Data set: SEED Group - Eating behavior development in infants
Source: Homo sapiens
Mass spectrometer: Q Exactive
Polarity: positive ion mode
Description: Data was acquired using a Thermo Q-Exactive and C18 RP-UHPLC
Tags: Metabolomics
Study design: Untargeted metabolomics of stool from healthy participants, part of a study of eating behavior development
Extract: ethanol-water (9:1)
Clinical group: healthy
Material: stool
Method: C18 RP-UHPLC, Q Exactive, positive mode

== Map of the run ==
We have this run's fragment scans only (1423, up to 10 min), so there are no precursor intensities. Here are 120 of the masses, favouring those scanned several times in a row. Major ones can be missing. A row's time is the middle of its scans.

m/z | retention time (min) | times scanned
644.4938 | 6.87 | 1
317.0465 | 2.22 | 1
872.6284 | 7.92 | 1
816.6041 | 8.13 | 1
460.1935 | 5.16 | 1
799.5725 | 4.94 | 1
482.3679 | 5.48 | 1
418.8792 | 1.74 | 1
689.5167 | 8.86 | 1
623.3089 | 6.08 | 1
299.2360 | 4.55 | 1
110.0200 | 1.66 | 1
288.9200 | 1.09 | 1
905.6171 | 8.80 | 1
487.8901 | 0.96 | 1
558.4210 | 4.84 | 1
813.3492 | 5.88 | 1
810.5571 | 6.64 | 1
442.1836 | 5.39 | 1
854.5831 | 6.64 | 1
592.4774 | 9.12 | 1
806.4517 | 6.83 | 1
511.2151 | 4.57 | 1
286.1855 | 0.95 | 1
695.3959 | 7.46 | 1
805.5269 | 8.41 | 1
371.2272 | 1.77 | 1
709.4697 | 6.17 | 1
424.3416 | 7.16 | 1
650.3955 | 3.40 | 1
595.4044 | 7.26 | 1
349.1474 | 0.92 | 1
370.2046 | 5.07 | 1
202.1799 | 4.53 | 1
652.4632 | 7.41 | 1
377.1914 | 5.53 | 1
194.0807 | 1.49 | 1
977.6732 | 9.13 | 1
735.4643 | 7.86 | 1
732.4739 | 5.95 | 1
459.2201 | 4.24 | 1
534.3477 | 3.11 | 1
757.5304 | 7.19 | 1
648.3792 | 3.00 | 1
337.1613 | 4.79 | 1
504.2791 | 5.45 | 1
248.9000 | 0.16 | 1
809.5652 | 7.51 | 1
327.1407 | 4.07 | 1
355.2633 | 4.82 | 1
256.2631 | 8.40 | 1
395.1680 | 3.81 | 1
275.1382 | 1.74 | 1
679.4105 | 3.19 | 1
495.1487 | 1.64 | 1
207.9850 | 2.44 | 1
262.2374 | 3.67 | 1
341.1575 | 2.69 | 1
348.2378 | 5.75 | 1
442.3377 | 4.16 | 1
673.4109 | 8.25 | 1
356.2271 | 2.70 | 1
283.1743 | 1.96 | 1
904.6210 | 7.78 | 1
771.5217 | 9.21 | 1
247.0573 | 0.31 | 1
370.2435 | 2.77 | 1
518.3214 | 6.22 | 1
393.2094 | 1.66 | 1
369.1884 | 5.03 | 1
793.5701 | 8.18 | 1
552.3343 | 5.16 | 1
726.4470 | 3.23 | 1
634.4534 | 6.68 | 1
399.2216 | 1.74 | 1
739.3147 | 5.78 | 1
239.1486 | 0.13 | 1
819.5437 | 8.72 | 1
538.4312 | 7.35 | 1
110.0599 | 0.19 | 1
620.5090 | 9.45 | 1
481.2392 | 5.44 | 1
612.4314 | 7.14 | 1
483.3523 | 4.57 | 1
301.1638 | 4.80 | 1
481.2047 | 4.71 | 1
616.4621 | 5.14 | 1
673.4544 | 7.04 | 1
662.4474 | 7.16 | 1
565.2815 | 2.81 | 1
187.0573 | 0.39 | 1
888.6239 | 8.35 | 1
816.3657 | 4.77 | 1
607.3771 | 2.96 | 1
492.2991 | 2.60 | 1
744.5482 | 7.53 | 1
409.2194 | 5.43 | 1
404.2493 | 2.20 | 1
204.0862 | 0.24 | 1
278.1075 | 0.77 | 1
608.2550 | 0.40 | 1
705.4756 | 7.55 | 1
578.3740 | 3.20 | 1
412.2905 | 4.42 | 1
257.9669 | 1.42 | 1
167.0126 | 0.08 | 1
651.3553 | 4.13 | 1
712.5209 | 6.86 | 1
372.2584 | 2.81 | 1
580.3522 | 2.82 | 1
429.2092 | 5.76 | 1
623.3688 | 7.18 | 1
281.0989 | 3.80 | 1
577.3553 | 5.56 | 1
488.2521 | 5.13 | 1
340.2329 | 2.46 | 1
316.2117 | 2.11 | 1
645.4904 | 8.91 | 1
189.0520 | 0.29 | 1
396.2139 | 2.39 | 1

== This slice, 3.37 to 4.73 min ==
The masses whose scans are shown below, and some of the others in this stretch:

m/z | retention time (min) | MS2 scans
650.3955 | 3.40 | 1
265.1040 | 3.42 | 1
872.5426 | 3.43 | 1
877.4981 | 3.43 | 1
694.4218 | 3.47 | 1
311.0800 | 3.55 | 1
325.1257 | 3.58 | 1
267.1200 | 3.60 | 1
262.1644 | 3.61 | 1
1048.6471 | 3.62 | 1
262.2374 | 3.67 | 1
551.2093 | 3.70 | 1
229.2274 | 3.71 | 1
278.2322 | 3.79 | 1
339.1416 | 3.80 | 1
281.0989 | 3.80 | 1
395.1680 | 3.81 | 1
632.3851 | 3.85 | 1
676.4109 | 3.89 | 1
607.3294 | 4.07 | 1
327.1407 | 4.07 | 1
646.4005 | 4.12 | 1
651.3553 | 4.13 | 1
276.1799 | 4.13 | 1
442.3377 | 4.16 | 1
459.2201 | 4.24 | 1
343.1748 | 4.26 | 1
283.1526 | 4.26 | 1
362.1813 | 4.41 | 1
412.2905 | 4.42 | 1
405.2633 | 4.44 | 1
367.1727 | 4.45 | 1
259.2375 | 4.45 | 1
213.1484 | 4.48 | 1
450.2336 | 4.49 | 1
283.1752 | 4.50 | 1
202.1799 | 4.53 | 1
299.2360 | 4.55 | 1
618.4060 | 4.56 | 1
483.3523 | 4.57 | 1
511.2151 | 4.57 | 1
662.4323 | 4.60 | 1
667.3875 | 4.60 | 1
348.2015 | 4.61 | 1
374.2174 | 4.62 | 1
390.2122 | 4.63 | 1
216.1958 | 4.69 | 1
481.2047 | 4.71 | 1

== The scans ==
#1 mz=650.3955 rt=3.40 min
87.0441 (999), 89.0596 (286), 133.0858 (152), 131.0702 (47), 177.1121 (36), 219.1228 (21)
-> Likely CC(=O)OCCOCCOCCOCCOCCOCCOCCOCCOCCOCCOCCOCCOCCO (C28H56O15, [M+NH4]+). (p = 0.75). Class: Carboxylic acids and derivatives.
Peak assignments: 87.0441 C4H7O2+ | 89.0596 C4H9O2+ | 131.0702 C6H11O3+
Ranked candidates for C28H56O15 [M+NH4]+: CC(=O)OCCOCCOCCOCCOCCOCCOCCOCCOCCOCCOCCOCCOCCO, p=0.75 | not listed, p=0.25

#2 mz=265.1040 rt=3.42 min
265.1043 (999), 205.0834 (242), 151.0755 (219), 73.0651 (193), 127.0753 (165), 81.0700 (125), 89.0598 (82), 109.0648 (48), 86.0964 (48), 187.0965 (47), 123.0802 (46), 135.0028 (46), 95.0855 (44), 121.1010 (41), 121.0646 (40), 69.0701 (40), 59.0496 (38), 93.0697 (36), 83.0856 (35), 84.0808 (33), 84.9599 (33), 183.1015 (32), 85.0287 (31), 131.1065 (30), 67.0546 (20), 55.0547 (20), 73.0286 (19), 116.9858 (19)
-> Neutral losses: C2H4O2 to 205.0834. Fragments with one fitting formula: 151.0755 C9H11O2+, 131.1065 C7H15O2+, 127.0753 C7H11O2+, 123.0802 C8H11O+, 121.1010 C9H13+, 121.0646 C8H9O+, 109.0648 C7H9O+, 95.0855 C7H11+, 93.0697 C7H9+, 89.0598 C4H9O2+, 86.0964 C5H12N+, 85.0287 C4H5O2+, 83.0856 C6H11+, 81.0700 C6H9+, 73.0651 C4H9O+, 73.0286 C3H5O2+, 69.0701 C5H9+, 67.0546 C5H7+, 59.0496 C3H7O+, 55.0547 C4H7+. Often a marker: 89.0598 (polyethylene glycol unit), 86.0964 (leucine or isoleucine immonium); isomers are possible. Formula: undetermined. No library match.

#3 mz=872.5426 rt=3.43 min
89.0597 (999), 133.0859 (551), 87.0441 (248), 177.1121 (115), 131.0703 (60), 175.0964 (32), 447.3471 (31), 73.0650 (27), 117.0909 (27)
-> Likely OCCOCCOCCOCCOCCOCCOCCOCCOCCOCCOCCOCCOCCOCCOCCOCCOCCOCCOCCO (C38H78O20, [M+NH4]+). (p = 0.73). Class: Organooxygen compounds.
Peak assignments: 87.0441 C4H7O2+ | 89.0597 C4H9O2+ (piece *CCOCCO) | 131.0703 C6H11O3+ | 177.1121 C8H17O4+ (piece *CCOCCOCCOCCO)
Ranked candidates for C38H78O20 [M+NH4]+: OCCOCCOCCOCCOCCOCCOCCOCCOCCOCCOCCOCCOCCOCCOCCOCCOCCOCCOCCO, p=0.73 | not listed, p=0.27

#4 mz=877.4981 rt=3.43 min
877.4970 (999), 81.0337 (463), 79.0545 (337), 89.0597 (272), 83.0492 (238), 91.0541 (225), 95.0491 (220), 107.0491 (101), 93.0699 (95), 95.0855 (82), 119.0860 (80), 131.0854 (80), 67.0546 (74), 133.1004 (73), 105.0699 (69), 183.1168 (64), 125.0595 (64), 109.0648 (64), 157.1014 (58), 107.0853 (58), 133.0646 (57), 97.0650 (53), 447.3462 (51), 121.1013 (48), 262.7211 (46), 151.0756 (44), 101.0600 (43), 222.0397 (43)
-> Elutes with scan 3, and the two masses fit one molecule, C38H78O20, as [M+NH4]+ there and [M+Na]+ here. [M+Na]+ of C38H78O20; best candidate, uncertain: OCCOCCOCCOCCOCCOCCOCCOCCOCCOCCOCCOCCOCCOCCOCCOCCOCCOCCOCCO. (p = 0.68). Class: Organooxygen compounds. Another ion of the same compound would help confirm this.
Peak assignments: 67.0546 C5H7+ | 79.0545 C6H7+ | 81.0337 C5H5O+ | 83.0492 C5H7O+ | 89.0597 C4H9O2+ | 91.0541 C7H7+ | 93.0699 C7H9+ | 95.0491 C6H7O+ | 95.0855 C7H11+ | 97.0650 C6H9O+ | 101.0600 C5H9O2+ | 105.0699 C8H9+ | 107.0491 C7H7O+ | 107.0853 C8H11+ | 109.0648 C7H9O+ | 119.0860 C9H11+ | 121.1013 C9H13+ | 125.0595 C7H9O2+ | 131.0854 C10H11+ | 133.0646 C9H9O+ | 151.0756 C9H11O2+ | 157.1014 C12H13+ | 183.1168 C14H15+ | 447.3462 C28H47O4+ | 877.4970 precursor

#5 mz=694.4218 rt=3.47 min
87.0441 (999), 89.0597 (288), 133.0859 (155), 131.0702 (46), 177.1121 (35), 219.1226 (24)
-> Ion C30H64NO16+, likely [M+NH4]+ of C30H60O16; structure open. (p = 0.98). Class: Organooxygen compounds.
Peak assignments: 87.0441 C4H7O2+ | 89.0597 C4H9O2+ | 131.0702 C6H11O3+
Ranked candidates for C30H60O16 [M+NH4]+: CC(=O)OCCOCCOCCOCCOCCOCCOCCOCCOCCOCCOCCOCCOCCOCCO (in silico), p=0.18 | not listed, p=0.82

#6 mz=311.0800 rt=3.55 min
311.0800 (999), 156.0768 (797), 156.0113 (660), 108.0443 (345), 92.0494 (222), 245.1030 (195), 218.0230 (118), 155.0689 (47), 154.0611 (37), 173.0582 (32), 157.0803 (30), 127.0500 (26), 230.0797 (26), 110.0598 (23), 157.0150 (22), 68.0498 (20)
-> C12H14N4O4S, seen as [M+H]+. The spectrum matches Sulfadimethoxine, COc1cc(NS(=O)(=O)c2ccc(N)cc2)nc(OC)n1 (MSI level 2). Ambiguous: Sulfadoxine (COc1ncnc(NS(=O)(=O)c2ccc(N)cc2)c1OC) fits too. Belongs to Benzenoids > Benzene and substituted derivatives.
Peak assignments: 92.0494 C6H6N+ | 108.0443 C6H6NO+ | 110.0598 C6H8NO+ | 127.0500 C5H7N2O2+ | 154.0611 C6H8N3O2+ | 156.0113 C6H6NO2S+ | 156.0768 C6H10N3O2+ | 218.0230 C6H8N3O4S+ | 245.1030 C12H13N4O2+ | 311.0800 precursor

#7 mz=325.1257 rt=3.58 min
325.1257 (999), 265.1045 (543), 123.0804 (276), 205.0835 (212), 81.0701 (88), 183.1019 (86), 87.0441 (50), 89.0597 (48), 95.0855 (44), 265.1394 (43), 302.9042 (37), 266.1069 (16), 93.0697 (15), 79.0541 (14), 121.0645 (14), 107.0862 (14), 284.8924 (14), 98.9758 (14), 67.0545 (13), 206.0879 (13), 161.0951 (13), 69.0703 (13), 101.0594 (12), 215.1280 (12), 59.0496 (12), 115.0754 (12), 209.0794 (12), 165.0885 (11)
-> Ion C14H22NaO7+, likely [M+Na]+ of C14H22O7; structure open. (p = 0.97). Class: Carboxylic acids and derivatives.
Peak assignments: 81.0701 C6H9+ | 87.0441 C4H7O2+ | 89.0597 C4H9O2+ | 95.0855 C7H11+ | 123.0804 C8H11O+ | 183.1019 C10H15O3+ | 205.0835 C10H14NaO3+ | 265.1045 C12H18NaO5+ | 325.1257 precursor
Ranked candidates for C14H22O7 [M+Na]+: (5,6-diacetyloxy-3,4-dimethyloxan-2-yl)methyl acetate, CC(=O)OCC1OC(OC(C)=O)C(OC(C)=O)C(C)C1C, p=0.19 | CC(=O)OCC(OC(C)=O)C1CCC(C(C)OC(C)=O)O1, p=0.07 | (3,6-diacetyloxy-4,5-dimethyloxan-2-yl)methyl acetate, CC(=O)OCC1OC(OC(C)=O)C(C)C(C)C1OC(C)=O, p=0.06 | (3,4-diacetyloxy-5,6-dimethyloxan-2-yl)methyl acetate, CC(=O)OCC1OC(C)C(C)C(OC(C)=O)C1OC(C)=O, p=0.05 | (3,5-diacetyloxy-4,6-dimethyloxan-2-yl)methyl acetate, CC(=O)OCC1OC(C)C(OC(C)=O)C(C)C1OC(C)=O, p=0.05 | not listed, p=0.58

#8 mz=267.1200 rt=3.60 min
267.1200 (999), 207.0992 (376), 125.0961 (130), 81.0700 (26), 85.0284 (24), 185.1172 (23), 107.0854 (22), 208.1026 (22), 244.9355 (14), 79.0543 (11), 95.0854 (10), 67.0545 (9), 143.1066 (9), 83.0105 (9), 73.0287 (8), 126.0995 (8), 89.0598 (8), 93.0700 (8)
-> Ion C12H20NaO5+, likely [M+Na]+ of C12H20O5; structure open. (p = 0.97).
Peak assignments: 81.0700 C6H9+ | 85.0284 C4H5O2+ | 107.0854 C8H11+ | 125.0961 C8H13O+ | 185.1172 C10H17O3+ | 207.0992 C10H16NaO3+ | 267.1200 precursor
Ranked candidates for C12H20O5 [M+Na]+: [(3R,5R,6S)-5-acetyloxy-2,4,6-trimethyloxan-3-yl] acetate, CC(=O)OC1C(C)OC(C)C(OC(C)=O)C1C, p=0.10 | [(4S,5R)-2-acetyloxy-4,5,6-trimethyloxan-3-yl] acetate, CC(=O)OC1OC(C)C(C)C(C)C1OC(C)=O, p=0.08 | CC(=O)OC1C(C)OC(C)C(C)C1OC(C)=O, p=0.06 | (4-acetyloxy-3,6-dimethyloxan-2-yl)methyl acetate, CC(=O)OCC1OC(C)CC(OC(C)=O)C1C, p=0.05 | CC(=O)OC1OC(C)C(OC(C)=O)C(C)C1C, p=0.05 | not listed, p=0.66

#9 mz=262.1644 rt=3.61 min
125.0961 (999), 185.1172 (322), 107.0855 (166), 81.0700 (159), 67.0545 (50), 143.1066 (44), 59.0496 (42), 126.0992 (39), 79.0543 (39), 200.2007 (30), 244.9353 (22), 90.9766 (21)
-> Comes out with scan 8, and the two masses fit one molecule, C12H20O5, as [M+Na]+ there and [M+NH4]+ here. That would make the ion C12H24NO5+.
Peak assignments: 59.0496 C3H7O+ | 67.0545 C5H7+ | 81.0700 C6H9+ | 107.0855 C8H11+ | 125.0961 C8H13O+ | 143.1066 C8H15O2+ | 185.1172 C10H17O3+

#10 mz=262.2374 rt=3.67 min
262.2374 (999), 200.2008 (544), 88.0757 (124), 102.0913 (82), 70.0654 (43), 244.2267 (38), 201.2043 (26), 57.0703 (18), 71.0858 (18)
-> Ion formula C14H32NO3+; adduct and structure open. (p = 1.00). Class: Organonitrogen compounds.
Peak assignments: 70.0654 C4H8N+ | 88.0757 C4H10NO+ | 102.0913 C5H12NO+ | 200.2008 C12H26NO+ | 244.2267 C14H30NO2+ | 262.2374 precursor

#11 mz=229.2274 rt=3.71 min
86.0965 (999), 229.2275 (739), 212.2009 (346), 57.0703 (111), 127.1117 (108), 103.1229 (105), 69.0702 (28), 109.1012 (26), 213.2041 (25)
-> Level 2: C13H28N2O | [M+H]+ | C(CC)CCCCC(=O)NCCCCCN.
Peak assignments: 57.0703 C4H9+ (piece *CCCC) | 69.0702 C5H9+ | 86.0965 C5H12N+ (piece *CCCCCN) | 103.1229 C5H15N2+ (piece *NCCCCCN) | 109.1012 C8H13+ | 127.1117 C8H15O+ (piece *C(=O)CCCCCCC) | 212.2009 C13H26NO+ | 229.2275 precursor

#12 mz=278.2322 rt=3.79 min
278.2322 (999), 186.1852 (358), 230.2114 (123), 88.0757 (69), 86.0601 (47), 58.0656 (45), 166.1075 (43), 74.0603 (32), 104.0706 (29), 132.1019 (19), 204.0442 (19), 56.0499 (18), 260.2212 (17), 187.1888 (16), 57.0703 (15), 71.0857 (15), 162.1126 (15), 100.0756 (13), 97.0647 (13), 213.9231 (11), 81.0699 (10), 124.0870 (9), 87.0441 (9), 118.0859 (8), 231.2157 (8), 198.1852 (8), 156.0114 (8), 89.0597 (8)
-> Ion formula C14H32NO4+; adduct and structure open. (p = 0.97). Class: Organonitrogen compounds.
Peak assignments: 56.0499 C3H6N+ | 57.0703 C4H9+ | 58.0656 C3H8N+ | 71.0857 C5H11+ | 74.0603 C3H8NO+ | 86.0601 C4H8NO+ | 88.0757 C4H10NO+ | 104.0706 C4H10NO2+ | 132.1019 C6H14NO2+ | 162.1126 C7H16NO3+ | 166.1075 C6H16NO4+ | 186.1852 C11H24NO+ | 230.2114 C13H28NO2+ | 260.2212 C14H30NO3+ | 278.2322 precursor

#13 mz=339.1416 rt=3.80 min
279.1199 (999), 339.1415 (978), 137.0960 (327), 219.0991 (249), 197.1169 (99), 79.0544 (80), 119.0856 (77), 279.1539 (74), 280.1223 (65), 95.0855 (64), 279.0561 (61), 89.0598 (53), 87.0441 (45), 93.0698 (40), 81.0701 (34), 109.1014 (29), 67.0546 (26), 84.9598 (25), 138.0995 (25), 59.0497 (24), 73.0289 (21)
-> Ion C15H24NaO7+, likely [M+Na]+ of C15H24O7; structure open. (p = 0.96).
Peak assignments: 79.0544 C6H7+ | 87.0441 C4H7O2+ | 89.0598 C4H9O2+ | 95.0855 C7H11+ | 119.0856 C9H11+ | 137.0960 C9H13O+ | 197.1169 C11H17O3+ | 219.0991 C11H16NaO3+ | 279.1199 C13H20NaO5+ | 339.1415 precursor
Ranked candidates for C15H24O7 [M+Na]+: CC(=O)OCC(OC(C)=O)C1(C)CCC(C(C)OC(C)=O)O1, p=0.09 | CC(=O)OC(C)C1OC(OC(C)=O)C(OC(C)=O)C(C)C1C, p=0.08 | CC(=O)OCC1CC(C)C(OC(C)=O)C(OC(C)=O)C(C)O1, p=0.07 | CCC1OC(COC(C)=O)C(OC(C)=O)C(C)C1OC(C)=O, p=0.04 | not listed, p=0.72

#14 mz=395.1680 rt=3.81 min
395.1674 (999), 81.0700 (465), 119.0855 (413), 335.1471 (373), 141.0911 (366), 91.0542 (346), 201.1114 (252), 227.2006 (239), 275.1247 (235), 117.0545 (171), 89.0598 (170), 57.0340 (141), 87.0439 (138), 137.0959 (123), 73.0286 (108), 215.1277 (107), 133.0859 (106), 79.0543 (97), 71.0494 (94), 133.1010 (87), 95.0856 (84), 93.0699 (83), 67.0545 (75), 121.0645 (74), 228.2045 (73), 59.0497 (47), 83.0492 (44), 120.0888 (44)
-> Ion C18H28NaO8+, likely [M+Na]+ of C18H28O8; structure open. (p = 0.96).
Peak assignments: 57.0340 C3H5O+ | 59.0497 C3H7O+ | 67.0545 C5H7+ | 71.0494 C4H7O+ | 73.0286 C3H5O2+ | 79.0543 C6H7+ | 81.0700 C6H9+ | 83.0492 C5H7O+ | 87.0439 C4H7O2+ | 89.0598 C4H9O2+ | 91.0542 C7H7+ | 93.0699 C7H9+ | 95.0856 C7H11+ | 117.0545 C5H9O3+ | 119.0855 C9H11+ | 121.0645 C8H9O+ | 137.0959 C9H13O+ | 141.0911 C8H13O2+ | 201.1114 C10H17O4+ | 215.1277 C11H19O4+ | 227.2006 C14H27O2+ | 275.1247 C14H20NaO4+ | 335.1471 C16H24NaO6+ | 395.1674 precursor

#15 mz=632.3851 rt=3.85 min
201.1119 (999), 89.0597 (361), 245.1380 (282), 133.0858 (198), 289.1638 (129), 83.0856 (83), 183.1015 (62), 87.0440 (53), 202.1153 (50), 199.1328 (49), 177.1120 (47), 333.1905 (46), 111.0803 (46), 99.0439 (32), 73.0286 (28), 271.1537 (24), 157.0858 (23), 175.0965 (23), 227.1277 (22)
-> Ion C28H58NO14+, likely [M+NH4]+ of C28H54O14; structure open. (p = 0.99).
Peak assignments: 83.0856 C6H11+ | 87.0440 C4H7O2+ | 89.0597 C4H9O2+ | 111.0803 C7H11O+ | 177.1120 C8H17O4+ | 183.1015 C10H15O3+ | 199.1328 C11H19O3+ | 201.1119 C10H17O4+ | 245.1380 C12H21O5+ | 289.1638 C14H25O6+ | 333.1905 C16H29O7+
Ranked candidates for C28H54O14 [M+NH4]+: O=C(CCCCCCC(=O)OCCOCCOCCOCCOCCO)OCCOCCOCCOCCOCCO (in silico), p=0.13 | O=C(O)CCCCCCC(=O)OCCOCCOCCOCCOCCOCCOCCOCCOCCOCCO (in silico), p=0.06 | not listed, p=0.81

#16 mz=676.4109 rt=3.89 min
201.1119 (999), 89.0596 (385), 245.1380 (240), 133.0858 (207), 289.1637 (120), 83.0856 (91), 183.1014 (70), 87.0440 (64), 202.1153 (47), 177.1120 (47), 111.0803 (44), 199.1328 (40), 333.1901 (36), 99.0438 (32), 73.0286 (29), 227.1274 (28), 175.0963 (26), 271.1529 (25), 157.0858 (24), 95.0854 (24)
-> Ion C30H62NO15+, likely [M+NH4]+ of C30H58O15; structure open. (p = 0.92).
Peak assignments: 83.0856 C6H11+ | 87.0440 C4H7O2+ | 89.0596 C4H9O2+ | 111.0803 C7H11O+ | 177.1120 C8H17O4+ | 183.1014 C10H15O3+ | 199.1328 C11H19O3+ | 201.1119 C10H17O4+ | 245.1380 C12H21O5+ | 289.1637 C14H25O6+
Ranked candidates for C30H58O15 [M+NH4]+: O=C(O)CCCCCCC(=O)OCCOCCOCCOCCOCCOCCOCCOCCOCCOCCOCCO (in silico), p=0.07 | O=C(CCCCCCC(=O)OCCOCCOCCOCCOCCOCCO)OCCOCCOCCOCCOCCO (in silico), p=0.04 | not listed, p=0.89

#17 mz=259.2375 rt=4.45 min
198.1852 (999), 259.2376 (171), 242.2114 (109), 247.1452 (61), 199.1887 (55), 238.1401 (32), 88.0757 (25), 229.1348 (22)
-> Neutral losses: NH3 to 242.2114. Tentative formulas, best first: C14H31N2O2+, score 0.68. Top candidate: [M+H]+ of C14H30N2O2. Assuming C14H31N2O2+: fragment formulas: 242.2114 C14H28NO2+, 198.1852 C12H24NO+. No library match.

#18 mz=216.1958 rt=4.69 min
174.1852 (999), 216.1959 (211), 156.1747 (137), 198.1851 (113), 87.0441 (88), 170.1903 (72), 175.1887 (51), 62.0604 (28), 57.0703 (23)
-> Ion C12H26NO2+, likely [M+H]+ of C12H25NO2; structure open. (p = 1.00). Class: Carboxylic acids and derivatives.
Peak assignments: 87.0441 C4H7O2+ | 156.1747 C10H22N+ | 170.1903 C11H24N+ | 174.1852 C10H24NO+ | 198.1851 C12H24NO+ | 216.1959 precursor
Ranked candidates for C12H25NO2 [M+H]+: CCCCCCCCN(CCO)C(C)=O (in silico), p=0.20 | not listed, p=0.80

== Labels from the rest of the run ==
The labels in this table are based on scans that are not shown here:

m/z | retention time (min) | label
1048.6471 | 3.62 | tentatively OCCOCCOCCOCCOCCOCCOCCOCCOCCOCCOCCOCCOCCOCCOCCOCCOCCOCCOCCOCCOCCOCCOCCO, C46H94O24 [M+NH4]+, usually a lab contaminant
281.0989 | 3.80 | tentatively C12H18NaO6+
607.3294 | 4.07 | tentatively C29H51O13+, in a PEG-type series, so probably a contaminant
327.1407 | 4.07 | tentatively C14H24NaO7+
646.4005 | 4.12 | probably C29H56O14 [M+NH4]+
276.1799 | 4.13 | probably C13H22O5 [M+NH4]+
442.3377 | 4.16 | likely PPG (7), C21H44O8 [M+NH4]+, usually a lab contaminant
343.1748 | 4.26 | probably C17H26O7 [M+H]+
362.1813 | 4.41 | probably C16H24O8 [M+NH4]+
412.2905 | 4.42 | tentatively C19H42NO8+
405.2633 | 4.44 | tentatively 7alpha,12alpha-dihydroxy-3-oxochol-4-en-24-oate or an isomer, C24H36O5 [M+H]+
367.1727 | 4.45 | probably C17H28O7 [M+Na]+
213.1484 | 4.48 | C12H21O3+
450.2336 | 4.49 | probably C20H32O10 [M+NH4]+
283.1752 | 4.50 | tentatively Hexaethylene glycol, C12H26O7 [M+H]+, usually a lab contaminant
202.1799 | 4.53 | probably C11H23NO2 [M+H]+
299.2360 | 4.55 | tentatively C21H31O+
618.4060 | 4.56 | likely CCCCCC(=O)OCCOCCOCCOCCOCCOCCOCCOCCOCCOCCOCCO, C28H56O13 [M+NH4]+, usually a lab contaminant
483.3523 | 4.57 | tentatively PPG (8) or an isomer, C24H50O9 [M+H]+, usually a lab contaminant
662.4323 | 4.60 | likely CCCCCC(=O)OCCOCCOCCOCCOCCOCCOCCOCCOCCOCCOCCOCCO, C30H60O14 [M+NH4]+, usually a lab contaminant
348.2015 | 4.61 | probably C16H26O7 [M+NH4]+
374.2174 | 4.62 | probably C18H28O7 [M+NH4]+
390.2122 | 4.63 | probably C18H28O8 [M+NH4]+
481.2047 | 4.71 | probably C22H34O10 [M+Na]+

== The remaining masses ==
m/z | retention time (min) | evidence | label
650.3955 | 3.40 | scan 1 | likely CC(=O)OCCOCCOCCOCCOCCOCCOCCOCCOCCOCCOCCOCCOCCO, C28H56O15 [M+NH4]+, usually a lab contaminant
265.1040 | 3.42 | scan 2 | unknown
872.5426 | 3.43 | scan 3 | likely OCCOCCOCCOCCOCCOCCOCCOCCOCCOCCOCCOCCOCCOCCOCCOCCOCCOCCOCCO, C38H78O20 [M+NH4]+, usually a lab contaminant
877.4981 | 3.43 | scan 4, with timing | probably [M+Na]+ of the molecule that gives 872.5426 (C38H78O20), usually a lab contaminant
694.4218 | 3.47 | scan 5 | probably C30H60O16 [M+NH4]+
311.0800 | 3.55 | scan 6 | putatively Sulfadimethoxine or an isomer, C12H14N4O4S [M+H]+, often an added standard
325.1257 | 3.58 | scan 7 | probably C14H22O7 [M+Na]+
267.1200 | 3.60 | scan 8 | probably C12H20O5 [M+Na]+
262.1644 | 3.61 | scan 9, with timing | probably [M+NH4]+ of the molecule that gives 267.1200 (C12H20O5)
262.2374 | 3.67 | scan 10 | C14H32NO3+
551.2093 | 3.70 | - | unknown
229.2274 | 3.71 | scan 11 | putatively CCCCCCCC(=O)NCCCCCN, C13H28N2O [M+H]+
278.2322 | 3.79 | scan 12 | C14H32NO4+
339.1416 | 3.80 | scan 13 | probably C15H24O7 [M+Na]+
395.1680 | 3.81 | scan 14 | probably C18H28O8 [M+Na]+
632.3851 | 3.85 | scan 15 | probably C28H54O14 [M+NH4]+
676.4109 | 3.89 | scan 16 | probably C30H58O15 [M+NH4]+
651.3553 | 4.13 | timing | probably [M+Na]+ of the molecule that gives 646.4005 (C29H56O14)
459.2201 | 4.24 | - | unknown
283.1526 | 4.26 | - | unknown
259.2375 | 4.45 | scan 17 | unknown
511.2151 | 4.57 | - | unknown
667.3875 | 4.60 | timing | probably [M+Na]+ of the molecule that gives 662.4323 (C30H60O14), usually a lab contaminant
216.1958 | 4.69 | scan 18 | probably C12H25NO2 [M+H]+

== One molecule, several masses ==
- At 3.43 min, 2 masses probably come from one molecule, likely OCCOCCOCCOCCOCCOCCOCCOCCOCCOCCOCCOCCOCCOCCOCCOCCOCCOCCOCCO (C38H78O20), usually a lab contaminant: 872.5426 [M+NH4]+ and 877.4981 [M+Na]+.
- At 3.60 min, 2 masses probably come from one molecule, C12H20O5: 267.1200 [M+Na]+ and 262.1644 [M+NH4]+.
- At 4.12 min, 2 masses probably come from one molecule, C29H56O14: 646.4005 [M+NH4]+ and 651.3553 [M+Na]+.
- At 4.60 min, 2 masses probably come from one molecule, likely CCCCCC(=O)OCCOCCOCCOCCOCCOCCOCCOCCOCCOCCOCCOCCO (C30H60O14), usually a lab contaminant: 662.4323 [M+NH4]+ and 667.3875 [M+Na]+.